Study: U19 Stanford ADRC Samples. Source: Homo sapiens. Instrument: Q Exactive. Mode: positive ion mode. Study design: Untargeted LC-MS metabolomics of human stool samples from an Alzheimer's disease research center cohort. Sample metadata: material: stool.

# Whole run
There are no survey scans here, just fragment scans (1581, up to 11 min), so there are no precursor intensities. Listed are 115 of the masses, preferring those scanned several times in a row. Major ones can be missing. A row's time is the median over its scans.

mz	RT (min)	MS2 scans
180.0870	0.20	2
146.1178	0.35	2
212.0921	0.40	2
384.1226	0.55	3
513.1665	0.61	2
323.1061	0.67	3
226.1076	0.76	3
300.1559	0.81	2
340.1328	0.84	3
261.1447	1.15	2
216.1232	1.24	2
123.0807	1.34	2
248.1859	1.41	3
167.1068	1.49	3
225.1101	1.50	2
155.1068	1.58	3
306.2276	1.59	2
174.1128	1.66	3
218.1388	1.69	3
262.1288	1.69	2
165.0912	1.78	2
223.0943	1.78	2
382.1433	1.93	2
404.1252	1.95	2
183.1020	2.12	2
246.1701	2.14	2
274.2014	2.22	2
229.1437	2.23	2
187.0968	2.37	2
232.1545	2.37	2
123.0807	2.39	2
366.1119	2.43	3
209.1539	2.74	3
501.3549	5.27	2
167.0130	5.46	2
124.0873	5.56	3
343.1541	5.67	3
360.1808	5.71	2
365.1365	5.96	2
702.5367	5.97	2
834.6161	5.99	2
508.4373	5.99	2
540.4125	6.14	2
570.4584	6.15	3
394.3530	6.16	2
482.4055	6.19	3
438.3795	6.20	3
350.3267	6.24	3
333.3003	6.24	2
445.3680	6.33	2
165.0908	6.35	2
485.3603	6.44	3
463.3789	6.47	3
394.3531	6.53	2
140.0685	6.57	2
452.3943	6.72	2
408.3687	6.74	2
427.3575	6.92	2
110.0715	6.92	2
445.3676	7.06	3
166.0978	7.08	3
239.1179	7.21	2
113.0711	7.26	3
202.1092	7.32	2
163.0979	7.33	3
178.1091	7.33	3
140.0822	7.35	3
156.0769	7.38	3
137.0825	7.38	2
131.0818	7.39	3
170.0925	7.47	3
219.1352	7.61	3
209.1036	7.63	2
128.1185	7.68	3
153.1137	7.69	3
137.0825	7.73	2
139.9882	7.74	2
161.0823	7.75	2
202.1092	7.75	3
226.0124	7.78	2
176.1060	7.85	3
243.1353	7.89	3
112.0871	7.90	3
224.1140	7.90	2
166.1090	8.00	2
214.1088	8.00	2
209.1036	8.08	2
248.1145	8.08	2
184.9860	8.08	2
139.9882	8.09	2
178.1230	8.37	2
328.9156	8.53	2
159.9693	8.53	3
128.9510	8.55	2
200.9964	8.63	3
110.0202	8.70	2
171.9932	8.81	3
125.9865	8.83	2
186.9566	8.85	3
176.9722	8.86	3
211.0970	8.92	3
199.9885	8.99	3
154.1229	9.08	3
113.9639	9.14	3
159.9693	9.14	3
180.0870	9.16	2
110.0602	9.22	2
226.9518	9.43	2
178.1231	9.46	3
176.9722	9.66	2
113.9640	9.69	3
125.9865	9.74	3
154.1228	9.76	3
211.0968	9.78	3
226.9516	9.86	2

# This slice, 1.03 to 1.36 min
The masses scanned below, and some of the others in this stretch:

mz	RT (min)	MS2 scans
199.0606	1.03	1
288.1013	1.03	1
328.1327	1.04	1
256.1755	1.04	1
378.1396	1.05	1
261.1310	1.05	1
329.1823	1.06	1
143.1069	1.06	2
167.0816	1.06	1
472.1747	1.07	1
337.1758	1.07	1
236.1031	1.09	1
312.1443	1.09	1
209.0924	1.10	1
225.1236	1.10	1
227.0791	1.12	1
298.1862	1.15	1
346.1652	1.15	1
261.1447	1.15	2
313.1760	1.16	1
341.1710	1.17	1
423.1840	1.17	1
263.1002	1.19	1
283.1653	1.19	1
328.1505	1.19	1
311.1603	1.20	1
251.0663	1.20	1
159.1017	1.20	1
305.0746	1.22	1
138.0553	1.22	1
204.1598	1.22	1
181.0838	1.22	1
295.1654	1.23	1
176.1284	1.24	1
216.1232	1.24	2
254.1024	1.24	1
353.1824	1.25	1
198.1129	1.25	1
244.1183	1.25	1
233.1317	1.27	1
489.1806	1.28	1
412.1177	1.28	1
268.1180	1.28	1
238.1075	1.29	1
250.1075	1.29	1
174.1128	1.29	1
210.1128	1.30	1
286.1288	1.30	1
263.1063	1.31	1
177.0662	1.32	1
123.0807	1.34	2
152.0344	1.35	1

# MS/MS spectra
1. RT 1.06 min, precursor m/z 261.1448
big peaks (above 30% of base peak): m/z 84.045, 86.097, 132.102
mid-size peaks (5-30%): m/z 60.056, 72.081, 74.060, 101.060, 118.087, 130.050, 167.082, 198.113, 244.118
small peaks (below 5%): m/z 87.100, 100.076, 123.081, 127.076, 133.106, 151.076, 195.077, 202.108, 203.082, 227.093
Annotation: Level 3: C11H20N2O5 | [M+H]+ | gamma-Glutamylleucine or isomer | C(C(C)C)C(NC(=O)CCC(N)C(=O)O)C(=O)O. Belongs to Organic acids and derivatives / Carboxylic acids and derivatives.
Peak formulas, by exact mass: 84.045 C4H6NO+ (loss of C7H15NO4) | 86.097 C5H12N+ (loss of C6H9NO5) | 130.050 C5H8NO3+ (loss of C6H13NO2) | 132.102 C6H14NO2+ (loss of C5H7NO3) | 198.113 C10H16NO3+ (loss of CH5NO2) | 244.118 C11H18NO5+ (loss of NH3)

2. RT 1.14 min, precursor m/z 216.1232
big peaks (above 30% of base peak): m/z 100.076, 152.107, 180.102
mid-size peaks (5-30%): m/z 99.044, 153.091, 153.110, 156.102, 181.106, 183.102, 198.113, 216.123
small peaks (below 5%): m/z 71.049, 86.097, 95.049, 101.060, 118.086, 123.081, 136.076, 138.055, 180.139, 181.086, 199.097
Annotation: [M+H]+ of C10H17NO4; best candidate, uncertain: 3-methyl-2-(4-oxopentanoylamino)butanoic acid, CC(=O)CCC(=O)NC(C(=O)O)C(C)C.
Possible structures for C10H17NO4 [M+H]+ (probability): 3-methyl-2-(4-oxopentanoylamino)butanoic acid, CC(=O)CCC(=O)NC(C(=O)O)C(C)C: 0.64 | not listed: 0.36
Peak formulas, by exact mass: 71.049 C4H7O+ (loss of C6H11NO3) | 86.097 C5H12N+ (loss of C5H6O4) | 95.049 C6H7O+ (loss of C4H11NO3) | 99.044 C5H7O2+ (loss of C5H11NO2) | 100.076 C5H10NO+ (loss of C5H8O3) | 101.060 C5H9O2+ (loss of C5H9NO2) | 118.086 C5H12NO2+ (loss of C5H6O2) | 123.081 C8H11O+ (loss of C2H7NO3) | 138.055 C7H8NO2+ | 152.107 C9H14NO+ (loss of CH2O2 + H2O) | 153.091 C9H13O2+ (loss of CH5NO2) | 156.102 C8H14NO2+ (loss of C2H4O2) | 180.102 C10H14NO2+ (loss of 2 H2O) | 181.086 C10H13O3+ (loss of H2O + NH3) | 198.113 C10H16NO3+ (loss of H2O) | 216.123 C10H18NO4+ (precursor)

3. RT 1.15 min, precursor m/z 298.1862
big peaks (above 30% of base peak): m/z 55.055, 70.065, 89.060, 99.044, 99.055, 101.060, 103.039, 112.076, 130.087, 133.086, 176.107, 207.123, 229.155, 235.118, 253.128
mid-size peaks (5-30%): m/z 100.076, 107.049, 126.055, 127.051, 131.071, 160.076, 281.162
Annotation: Best ion formula, uncertain: C12H28NO7+.
Peak formulas, by exact mass: 55.055 C4H7+ | 70.065 C4H8N+ | 89.060 C4H9O2+ | 99.044 C5H7O2+ | 100.076 C5H10NO+ | 101.060 C5H9O2+ | 103.039 C4H7O3+ | 107.049 C7H7O+ | 112.076 C6H10NO+ | 126.055 C6H8NO2+ | 130.087 C6H12NO2+ | 131.071 C6H11O3+ | 133.086 C6H13O3+ (loss of C6H15NO4) | 160.076 C10H10NO+ | 207.123 C9H19O5+ (loss of C3H9NO2) | 235.118 C10H19O6+ | 253.128 C10H21O7+ (loss of C2H7N)

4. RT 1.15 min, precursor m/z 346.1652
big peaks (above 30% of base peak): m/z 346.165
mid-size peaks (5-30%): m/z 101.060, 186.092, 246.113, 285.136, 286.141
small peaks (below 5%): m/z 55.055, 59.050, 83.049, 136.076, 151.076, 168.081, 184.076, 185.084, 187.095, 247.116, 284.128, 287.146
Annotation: Best ion formula, uncertain: C19H24NO5+. This scan alone may not settle the call.
Peak formulas, by exact mass: 55.055 C4H7+ | 83.049 C5H7O+ | 101.060 C5H9O2+ | 151.076 C9H11O2+ (loss of C10H13NO3) | 168.081 C12H10N+ (loss of C7H14O5) | 185.084 C12H11NO+• | 186.092 C12H12NO+ (loss of C7H12O4) | 246.113 C14H16NO3+ (loss of C5H8O2) | 284.128 C17H18NO3+ (loss of C2H6O2) | 285.136 C17H19NO3+• | 346.165 C19H24NO5+ (precursor)

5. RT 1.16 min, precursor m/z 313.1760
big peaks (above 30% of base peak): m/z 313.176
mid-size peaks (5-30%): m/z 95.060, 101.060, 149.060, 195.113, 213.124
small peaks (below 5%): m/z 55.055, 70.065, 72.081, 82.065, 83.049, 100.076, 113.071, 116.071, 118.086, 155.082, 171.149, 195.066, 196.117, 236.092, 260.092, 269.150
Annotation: Best ion formula, uncertain: C15H25N2O5+. This ion alone may not settle the call.
Peak formulas, by exact mass: 55.055 C4H7+ | 70.065 C4H8N+ | 72.081 C4H10N+ | 82.065 C5H8N+ | 83.049 C5H7O+ | 95.060 C5H7N2+ | 100.076 C5H10NO+ | 101.060 C5H9O2+ | 113.071 C5H9N2O+ | 116.071 C5H10NO2+ (loss of C10H15NO3) | 118.086 C5H12NO2+ (loss of C10H13NO3) | 149.060 C9H9O2+ (loss of C6H16N2O3) | 155.082 C7H11N2O2+ (loss of C8H14O3) | 171.149 C9H19N2O+ (loss of C6H6O4) | 195.066 C10H11O4+ (loss of C5H14N2O) | 195.113 C10H15N2O2+ (loss of C5H10O3) | 213.124 C10H17N2O3+ (loss of C5H8O2) | 236.092 C12H14NO4+ | 269.150 C13H21N2O4+ (loss of C2H4O) | 313.176 C15H25N2O5+ (precursor)

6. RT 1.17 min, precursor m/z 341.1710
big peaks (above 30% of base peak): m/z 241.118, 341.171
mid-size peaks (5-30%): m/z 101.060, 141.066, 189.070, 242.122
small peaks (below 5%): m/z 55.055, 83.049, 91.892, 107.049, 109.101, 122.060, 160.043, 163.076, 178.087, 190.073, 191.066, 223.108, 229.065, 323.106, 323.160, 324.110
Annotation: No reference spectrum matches. Tentative formulas, best first: C16H25N2O6+, score 0.71. If right, neutral C16H24N2O6, [M+H]+. Assuming C16H25N2O6+: fragment formulas: 241.118 C11H17N2O4+, 141.066 C6H9N2O2+, 101.060 C5H9O2+, 55.055 C4H7+.

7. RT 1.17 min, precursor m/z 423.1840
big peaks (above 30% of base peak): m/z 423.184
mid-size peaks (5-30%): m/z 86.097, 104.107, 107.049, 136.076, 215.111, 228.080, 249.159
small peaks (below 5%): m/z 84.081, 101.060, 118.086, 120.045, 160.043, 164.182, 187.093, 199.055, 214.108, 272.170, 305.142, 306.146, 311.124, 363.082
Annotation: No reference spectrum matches. No formula scored well. By mass alone: 136.076 C8H10NO+, 118.086 C5H12NO2+, 107.049 C7H7O+, 104.107 C5H14NO+, 101.060 C5H9O2+, 86.097 C5H12N+, 84.081 C5H10N+. Often a marker: 136.076 (tyrosine immonium), 104.107 (choline), 86.097 (leucine or isoleucine immonium); isomers are possible.

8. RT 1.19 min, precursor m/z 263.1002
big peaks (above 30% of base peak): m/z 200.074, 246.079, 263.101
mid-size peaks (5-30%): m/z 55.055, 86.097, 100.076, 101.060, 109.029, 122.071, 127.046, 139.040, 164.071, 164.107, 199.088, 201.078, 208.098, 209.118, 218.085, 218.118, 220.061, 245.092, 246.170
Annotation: Composition C11H16N2NaO4+; not identified further. This ion alone may not settle the call.

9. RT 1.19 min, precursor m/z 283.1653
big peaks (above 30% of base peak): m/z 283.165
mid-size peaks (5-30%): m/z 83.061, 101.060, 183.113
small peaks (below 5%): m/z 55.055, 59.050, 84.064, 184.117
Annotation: Best ion formula, uncertain: C14H23N2O4+.
Possible structures for C14H23N2O4 [M]+ (probability): Cc1n(CCCCC(=O)O)cc[n+]1CCCCC(=O)O (in silico): 0.16 | not listed: 0.84
Peak formulas, by exact mass: 55.055 C4H7+ | 83.061 C4H7N2+ | 101.060 C5H9O2+ (loss of C9H14N2O2) | 183.113 C9H15N2O2+ (loss of C5H8O2) | 283.165 C14H23N2O4+ (precursor)

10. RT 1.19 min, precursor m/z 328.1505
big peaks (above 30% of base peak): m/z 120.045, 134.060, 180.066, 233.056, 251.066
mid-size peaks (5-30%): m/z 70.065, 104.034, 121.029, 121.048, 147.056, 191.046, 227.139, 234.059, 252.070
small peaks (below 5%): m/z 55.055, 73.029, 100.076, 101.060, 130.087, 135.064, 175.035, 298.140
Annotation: Best ion formula, uncertain: C14H22N3O6+.
Possible structures for C14H21N3O6 [M+H]+ (probability): Nc1cc(C(=O)NCC(O)CO)cc(C(=O)NCC(O)CO)c1: 0.29 | not listed: 0.71
Peak formulas, by exact mass: 55.055 C4H7+ | 70.065 C4H8N+ | 101.060 C5H9O2+ | 104.034 C3H6NO3+ | 120.045 C7H6NO+ | 121.029 C7H5O2+ | 134.060 C8H8NO+ (loss of C6H14N2O5) | 147.056 C8H7N2O+ (loss of C6H15NO5) | 180.066 C9H10NO3+ (loss of C5H12N2O3) | 227.139 C11H19N2O3+ (loss of C3H3NO3) | 233.056 C11H9N2O4+ | 251.066 C11H11N2O5+ | 298.140 C13H20N3O5+ (loss of CH2O)

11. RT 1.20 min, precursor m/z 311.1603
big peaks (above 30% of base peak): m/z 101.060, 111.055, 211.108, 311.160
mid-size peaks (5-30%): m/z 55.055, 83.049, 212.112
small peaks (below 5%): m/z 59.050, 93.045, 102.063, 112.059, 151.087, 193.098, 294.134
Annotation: Composition C15H23N2O5+; not identified further. Likely class: Carboxylic acids and derivatives. This scan alone may not settle the call.
Peak formulas, by exact mass: 55.055 C4H7+ | 83.049 C5H7O+ | 101.060 C5H9O2+ | 111.055 C5H7N2O+ | 211.108 C10H15N2O3+ (loss of C5H8O2) | 311.160 C15H23N2O5+ (precursor)

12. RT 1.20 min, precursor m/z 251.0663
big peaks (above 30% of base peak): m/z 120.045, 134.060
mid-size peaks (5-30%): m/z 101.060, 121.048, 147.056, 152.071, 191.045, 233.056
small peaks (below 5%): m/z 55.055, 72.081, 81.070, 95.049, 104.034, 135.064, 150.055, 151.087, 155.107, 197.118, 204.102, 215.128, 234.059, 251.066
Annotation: Composition C11H11N2O5+; not identified further.
Peak formulas, by exact mass: 104.034 C3H6NO3+ (loss of C8H5NO2) | 120.045 C7H6NO+ (loss of C4H5NO4) | 134.060 C8H8NO+ (loss of C3H3NO4) | 147.056 C8H7N2O+ (loss of C3H4O4) | 152.071 C8H10NO2+ (loss of C3HNO3) | 191.045 C9H7N2O3+ (loss of C2H4O2) | 233.056 C11H9N2O4+ (loss of H2O) | 251.066 C11H11N2O5+ (precursor)

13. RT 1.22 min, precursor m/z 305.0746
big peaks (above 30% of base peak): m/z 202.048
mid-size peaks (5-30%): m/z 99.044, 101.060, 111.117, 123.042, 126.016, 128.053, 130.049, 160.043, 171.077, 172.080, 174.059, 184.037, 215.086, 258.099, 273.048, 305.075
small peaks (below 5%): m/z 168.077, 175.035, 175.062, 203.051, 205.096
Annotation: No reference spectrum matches. No formula scored well. Mass differences fit CH4O to 273.048. By mass alone: 171.077 C7H11N2O3+, 101.060 C5H9O2+, 99.044 C5H7O2+.

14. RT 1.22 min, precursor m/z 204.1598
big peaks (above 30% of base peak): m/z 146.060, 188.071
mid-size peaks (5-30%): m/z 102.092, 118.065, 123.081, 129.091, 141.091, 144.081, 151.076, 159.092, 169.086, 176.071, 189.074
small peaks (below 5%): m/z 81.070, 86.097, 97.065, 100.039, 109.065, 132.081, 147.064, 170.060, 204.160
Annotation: Best ion formula, uncertain: C10H22NO3+. The call may need more than this one scan. Much of the strong signal is not assigned to this ion.

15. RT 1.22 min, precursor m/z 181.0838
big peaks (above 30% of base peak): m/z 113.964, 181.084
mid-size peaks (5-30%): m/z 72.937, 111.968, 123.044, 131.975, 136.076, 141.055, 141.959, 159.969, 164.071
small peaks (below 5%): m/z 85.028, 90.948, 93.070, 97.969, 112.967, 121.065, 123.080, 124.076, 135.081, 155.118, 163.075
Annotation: Composition C8H14NaO3+; not identified further. This ion alone may not settle the call. Much of the strong signal is not assigned to this ion.

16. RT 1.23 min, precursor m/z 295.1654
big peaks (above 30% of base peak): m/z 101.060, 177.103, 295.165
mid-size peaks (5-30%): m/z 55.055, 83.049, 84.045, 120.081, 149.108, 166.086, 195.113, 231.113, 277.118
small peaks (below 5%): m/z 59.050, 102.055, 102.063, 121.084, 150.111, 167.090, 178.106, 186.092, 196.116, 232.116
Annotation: Likely formula C15H22N2O4 ([M+H]+, ion C15H23N2O4+). Likely class: Carboxylic acids and derivatives. This scan alone may not settle the call.
Possible structures for C15H22N2O4 [M+H]+ (probability): Ile-Tyr, CCC(C)C(N)C(=O)NC(Cc1ccc(O)cc1)C(=O)O: 0.06 | H-Leu-Tyr-OH, CC(C)CC(N)C(=O)NC(Cc1ccc(O)cc1)C(=O)O: 0.04 | not listed: 0.90
Peak formulas, by exact mass: 55.055 C4H7+ | 59.050 C3H7O+ | 83.049 C5H7O+ | 84.045 C4H6NO+ | 101.060 C5H9O2+ (loss of C10H14N2O2) | 120.081 C8H10N+ (loss of C7H13NO4) | 149.108 C9H13N2+ (loss of C6H10O4) | 166.086 C9H12NO2+ (loss of C6H11NO2) | 177.103 C10H13N2O+ (loss of C5H10O3) | 195.113 C10H15N2O2+ (loss of C5H8O2) | 231.113 C13H15N2O2+ | 295.165 C15H23N2O4+ (precursor)

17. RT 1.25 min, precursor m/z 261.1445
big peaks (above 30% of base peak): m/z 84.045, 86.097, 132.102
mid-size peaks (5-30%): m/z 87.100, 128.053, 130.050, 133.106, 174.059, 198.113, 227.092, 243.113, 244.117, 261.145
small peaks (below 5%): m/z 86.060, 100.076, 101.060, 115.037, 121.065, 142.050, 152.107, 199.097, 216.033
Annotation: Likely formula C11H20N2O5 ([M+H]+, ion C11H21N2O5+). Likely class: Carboxylic acids and derivatives.
Peak formulas, by exact mass: 84.045 C4H6NO+ (loss of C7H15NO4) | 86.060 C4H8NO+ (loss of C7H13NO4) | 86.097 C5H12N+ (loss of C6H9NO5) | 100.076 C5H10NO+ (loss of C6H11NO4) | 130.050 C5H8NO3+ (loss of C6H13NO2) | 132.102 C6H14NO2+ (loss of C5H7NO3) | 142.050 C6H8NO3+ (loss of C5H13NO2) | 198.113 C10H16NO3+ (loss of CH5NO2) | 199.097 C10H15O4+ (loss of CH6N2O) | 244.117 C11H18NO5+ (loss of NH3) | 261.145 C11H21N2O5+ (precursor)

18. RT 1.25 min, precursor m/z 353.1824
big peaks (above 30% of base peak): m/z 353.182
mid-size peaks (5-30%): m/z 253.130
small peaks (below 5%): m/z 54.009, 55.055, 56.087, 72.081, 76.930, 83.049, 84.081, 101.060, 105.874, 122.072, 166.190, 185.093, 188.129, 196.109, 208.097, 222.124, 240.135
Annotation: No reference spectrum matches. Tentative formulas, best first: C16H25N4O5+, score 0.54. If right, neutral C16H24N4O5, [M+H]+. Assuming C16H25N4O5+: assigned product ions: 253.130 C11H17N4O3+, 240.135 C11H18N3O3+, 222.124 C11H16N3O2+, 208.097 C11H14NO3+, 196.109 C9H14N3O2+, 188.129 C9H18NO3+, 185.093 C8H13N2O3+, 122.072 C6H8N3+, 101.060 C5H9O2+, 84.081 C5H10N+, 83.049 C5H7O+, 72.081 C4H10N+, 55.055 C4H7+.

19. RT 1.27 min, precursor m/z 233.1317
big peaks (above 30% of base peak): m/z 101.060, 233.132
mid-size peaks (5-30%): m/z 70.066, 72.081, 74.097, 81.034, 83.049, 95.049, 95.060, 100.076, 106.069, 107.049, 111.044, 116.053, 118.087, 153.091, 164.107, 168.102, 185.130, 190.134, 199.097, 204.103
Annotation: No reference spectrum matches. Tentative formulas, best first: C10H21N2O2S+, score 0.43. Mass differences fit CH4S to 185.130. By mass alone: 118.087 C5H12NO2+, 101.060 C5H9O2+, 100.076 C5H10NO+, 83.049 C5H7O+, 74.097 C4H12N+, 72.081 C4H10N+, 70.066 C4H8N+. Often a marker: 70.066 (proline immonium); isomers are possible.

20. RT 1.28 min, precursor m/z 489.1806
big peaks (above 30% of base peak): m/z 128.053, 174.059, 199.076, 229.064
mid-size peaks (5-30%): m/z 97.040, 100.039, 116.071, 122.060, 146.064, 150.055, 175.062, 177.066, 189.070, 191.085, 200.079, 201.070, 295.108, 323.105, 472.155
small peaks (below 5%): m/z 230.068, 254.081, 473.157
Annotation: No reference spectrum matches. Tentative formulas, best first: C23H29N4O6S+, score 0.67. If right, neutral C23H28N4O6S, [M+H]+. Assuming C23H29N4O6S+: peaks explained: 472.155 C23H26N3O6S+, 323.105 C15H19N2O4S+, 177.066 C9H9N2O2+, 174.059 C7H12NO2S+, 150.055 C8H8NO2+, 146.064 C6H12NOS+, 128.053 C6H10NS+, 122.060 C7H8NO+, 116.071 C5H10NO2+, 100.039 C4H6NO2+, 97.040 C4H5N2O+. Mass differences fit NH3 to 472.155.

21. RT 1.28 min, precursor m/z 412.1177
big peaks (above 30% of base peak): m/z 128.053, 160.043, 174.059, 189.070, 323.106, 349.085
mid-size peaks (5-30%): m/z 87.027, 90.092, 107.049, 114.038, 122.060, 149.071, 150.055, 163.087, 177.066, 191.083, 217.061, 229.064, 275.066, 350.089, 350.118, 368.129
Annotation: Likely formula C17H21N3O7S ([M+H]+, ion C17H22N3O7S+). Likely class: Carboxylic acids and derivatives.
Possible structures for C17H21N3O7S [M+H]+ (probability): CC1(C)SC(C(NC(=O)C(NC=O)c2ccc(O)cc2)C(=O)O)NC1C(=O)O (in silico): 0.15 | not listed: 0.85
Peak formulas, by exact mass: 87.027 C4H7S+ | 90.092 C4H12NO+ | 107.049 C7H7O+ | 114.038 C5H8NS+ | 122.060 C7H8NO+ | 128.053 C6H10NS+ | 149.071 C8H9N2O+ | 150.055 C8H8NO2+ | 160.043 C6H10NO2S+ | 163.087 C9H11N2O+ | 174.059 C7H12NO2S+ | 177.066 C9H9N2O2+ | 217.061 C11H9N2O3+ (loss of C6H13NO4S) | 275.066 C13H11N2O5+ (loss of C4H11NO2S) | 323.106 C15H19N2O4S+ (loss of C2H3NO3) | 349.085 C16H17N2O5S+ (loss of CH5NO2) | 350.118 C16H20N3O4S+ (loss of CH2O3) | 368.129 C16H22N3O5S+ (loss of CO2)

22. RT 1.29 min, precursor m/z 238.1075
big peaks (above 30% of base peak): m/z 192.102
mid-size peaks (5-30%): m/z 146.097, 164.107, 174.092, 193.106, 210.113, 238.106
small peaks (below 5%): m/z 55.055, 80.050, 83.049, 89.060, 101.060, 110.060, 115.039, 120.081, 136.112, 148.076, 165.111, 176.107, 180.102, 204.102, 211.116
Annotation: Likely formula C12H15NO4 ([M+H]+, ion C12H16NO4+).
Possible structures for C12H15NO4 [M+H]+ (probability): CC1OC(=O)Cn2c(C=O)ccc2C(O)C1C: 0.05 | Cc1ccc(C=O)n1CCCCC(=O)C(=O)O (in silico): 0.05 | CC1OC(=O)C(n2c(C=O)ccc2CO)C1C: 0.04 | not listed: 0.86
Peak formulas, by exact mass: 101.060 C5H9O2+ (loss of C7H7NO2) | 146.097 C10H12N+ (loss of C2H4O4) | 164.107 C10H14NO+ (loss of C2H2O3) | 174.092 C11H12NO+ (loss of CH2O2 + H2O) | 192.102 C11H14NO2+ (loss of CH2O2) | 210.113 C11H16NO3+ (loss of CO) | 238.106 C12H16NO4+ (precursor)

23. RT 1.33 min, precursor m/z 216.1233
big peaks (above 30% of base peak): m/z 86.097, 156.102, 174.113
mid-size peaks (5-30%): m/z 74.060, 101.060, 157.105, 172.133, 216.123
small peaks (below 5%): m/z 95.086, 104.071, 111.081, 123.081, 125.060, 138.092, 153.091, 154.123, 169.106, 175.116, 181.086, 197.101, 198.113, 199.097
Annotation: Composition C10H18NO4+; not identified further.
Peak formulas, by exact mass: 74.060 C3H8NO+ (loss of C7H10O3) | 86.097 C5H12N+ (loss of C5H6O4) | 101.060 C5H9O2+ (loss of C5H9NO2) | 154.123 C9H16NO+ (loss of CH2O3) | 156.102 C8H14NO2+ (loss of C2H4O2) | 172.133 C9H18NO2+ (loss of CO2) | 174.113 C8H16NO3+ (loss of C2H2O) | 216.123 C10H18NO4+ (precursor)

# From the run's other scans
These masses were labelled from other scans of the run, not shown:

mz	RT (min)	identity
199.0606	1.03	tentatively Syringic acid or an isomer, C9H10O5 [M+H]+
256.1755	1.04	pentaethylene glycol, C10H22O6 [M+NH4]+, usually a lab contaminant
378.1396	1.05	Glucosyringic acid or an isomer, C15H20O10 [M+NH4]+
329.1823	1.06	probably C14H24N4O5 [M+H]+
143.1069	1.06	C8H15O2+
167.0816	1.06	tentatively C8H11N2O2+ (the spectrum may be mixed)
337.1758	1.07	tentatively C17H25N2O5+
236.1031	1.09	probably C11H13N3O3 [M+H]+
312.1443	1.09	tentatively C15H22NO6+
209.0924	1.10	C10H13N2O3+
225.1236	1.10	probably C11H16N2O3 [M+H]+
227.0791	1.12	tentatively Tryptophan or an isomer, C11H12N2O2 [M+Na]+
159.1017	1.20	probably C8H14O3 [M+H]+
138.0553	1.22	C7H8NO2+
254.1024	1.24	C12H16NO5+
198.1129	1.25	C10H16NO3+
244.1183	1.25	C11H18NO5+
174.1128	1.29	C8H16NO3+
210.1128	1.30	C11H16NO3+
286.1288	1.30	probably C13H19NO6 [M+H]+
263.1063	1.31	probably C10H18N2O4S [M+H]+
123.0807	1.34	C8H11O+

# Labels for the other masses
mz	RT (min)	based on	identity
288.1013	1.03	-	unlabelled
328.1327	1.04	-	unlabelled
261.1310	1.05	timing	probably [M+Na]+ of the molecule that gives 256.1755 (pentaethylene glycol), usually a lab contaminant
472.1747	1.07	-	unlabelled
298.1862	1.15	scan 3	tentatively C12H28NO7+
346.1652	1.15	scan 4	tentatively C19H24NO5+
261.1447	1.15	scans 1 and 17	tentatively gamma-Glutamylleucine or an isomer, C11H20N2O5 [M+H]+
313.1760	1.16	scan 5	tentatively C15H25N2O5+
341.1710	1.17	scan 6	unlabelled
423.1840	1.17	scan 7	unlabelled
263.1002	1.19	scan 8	probably C11H16N2NaO4+
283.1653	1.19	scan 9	tentatively C14H23N2O4+
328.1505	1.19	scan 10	tentatively C14H22N3O6+
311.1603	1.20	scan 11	probably C15H23N2O5+
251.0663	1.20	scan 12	C11H11N2O5+
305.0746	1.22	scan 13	unlabelled
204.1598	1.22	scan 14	tentatively C10H22NO3+ (the spectrum may be mixed)
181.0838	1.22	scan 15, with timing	probably [M+Na]+ of the molecule that gives 159.1017 (C8H14O3)
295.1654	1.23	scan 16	probably C15H22N2O4 [M+H]+
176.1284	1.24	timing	probably [M+NH4]+ of the molecule that gives 159.1017 (C8H14O3)
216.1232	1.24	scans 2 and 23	tentatively 3-methyl-2-(4-oxopentanoylamino)butanoic acid, C10H17NO4 [M+H]+
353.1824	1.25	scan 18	unlabelled
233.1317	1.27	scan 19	unlabelled
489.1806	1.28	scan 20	unlabelled
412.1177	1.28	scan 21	probably C17H21N3O7S [M+H]+
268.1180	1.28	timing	probably [M+H-H2O]+ of the molecule that gives 286.1288 (C13H19NO6)
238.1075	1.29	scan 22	probably C12H15NO4 [M+H]+
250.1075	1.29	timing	probably [M+H-2H2O]+ of the molecule that gives 286.1288 (C13H19NO6)
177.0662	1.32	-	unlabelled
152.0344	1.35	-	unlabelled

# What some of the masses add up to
- At 1.04 min, 2 masses probably come from one molecule, pentaethylene glycol (C10H22O6), usually a lab contaminant: 256.1755 [M+NH4]+ and 261.1310 [M+Na]+.
- At 1.20 min, 3 masses probably come from one molecule, C8H14O3: 159.1017 [M+H]+, 181.0838 [M+Na]+ and 176.1284 [M+NH4]+.
- At 1.30 min, 3 masses probably come from one molecule, C13H19NO6: 286.1288 [M+H]+, 268.1180 [M+H-H2O]+ and 250.1075 [M+H-2H2O]+.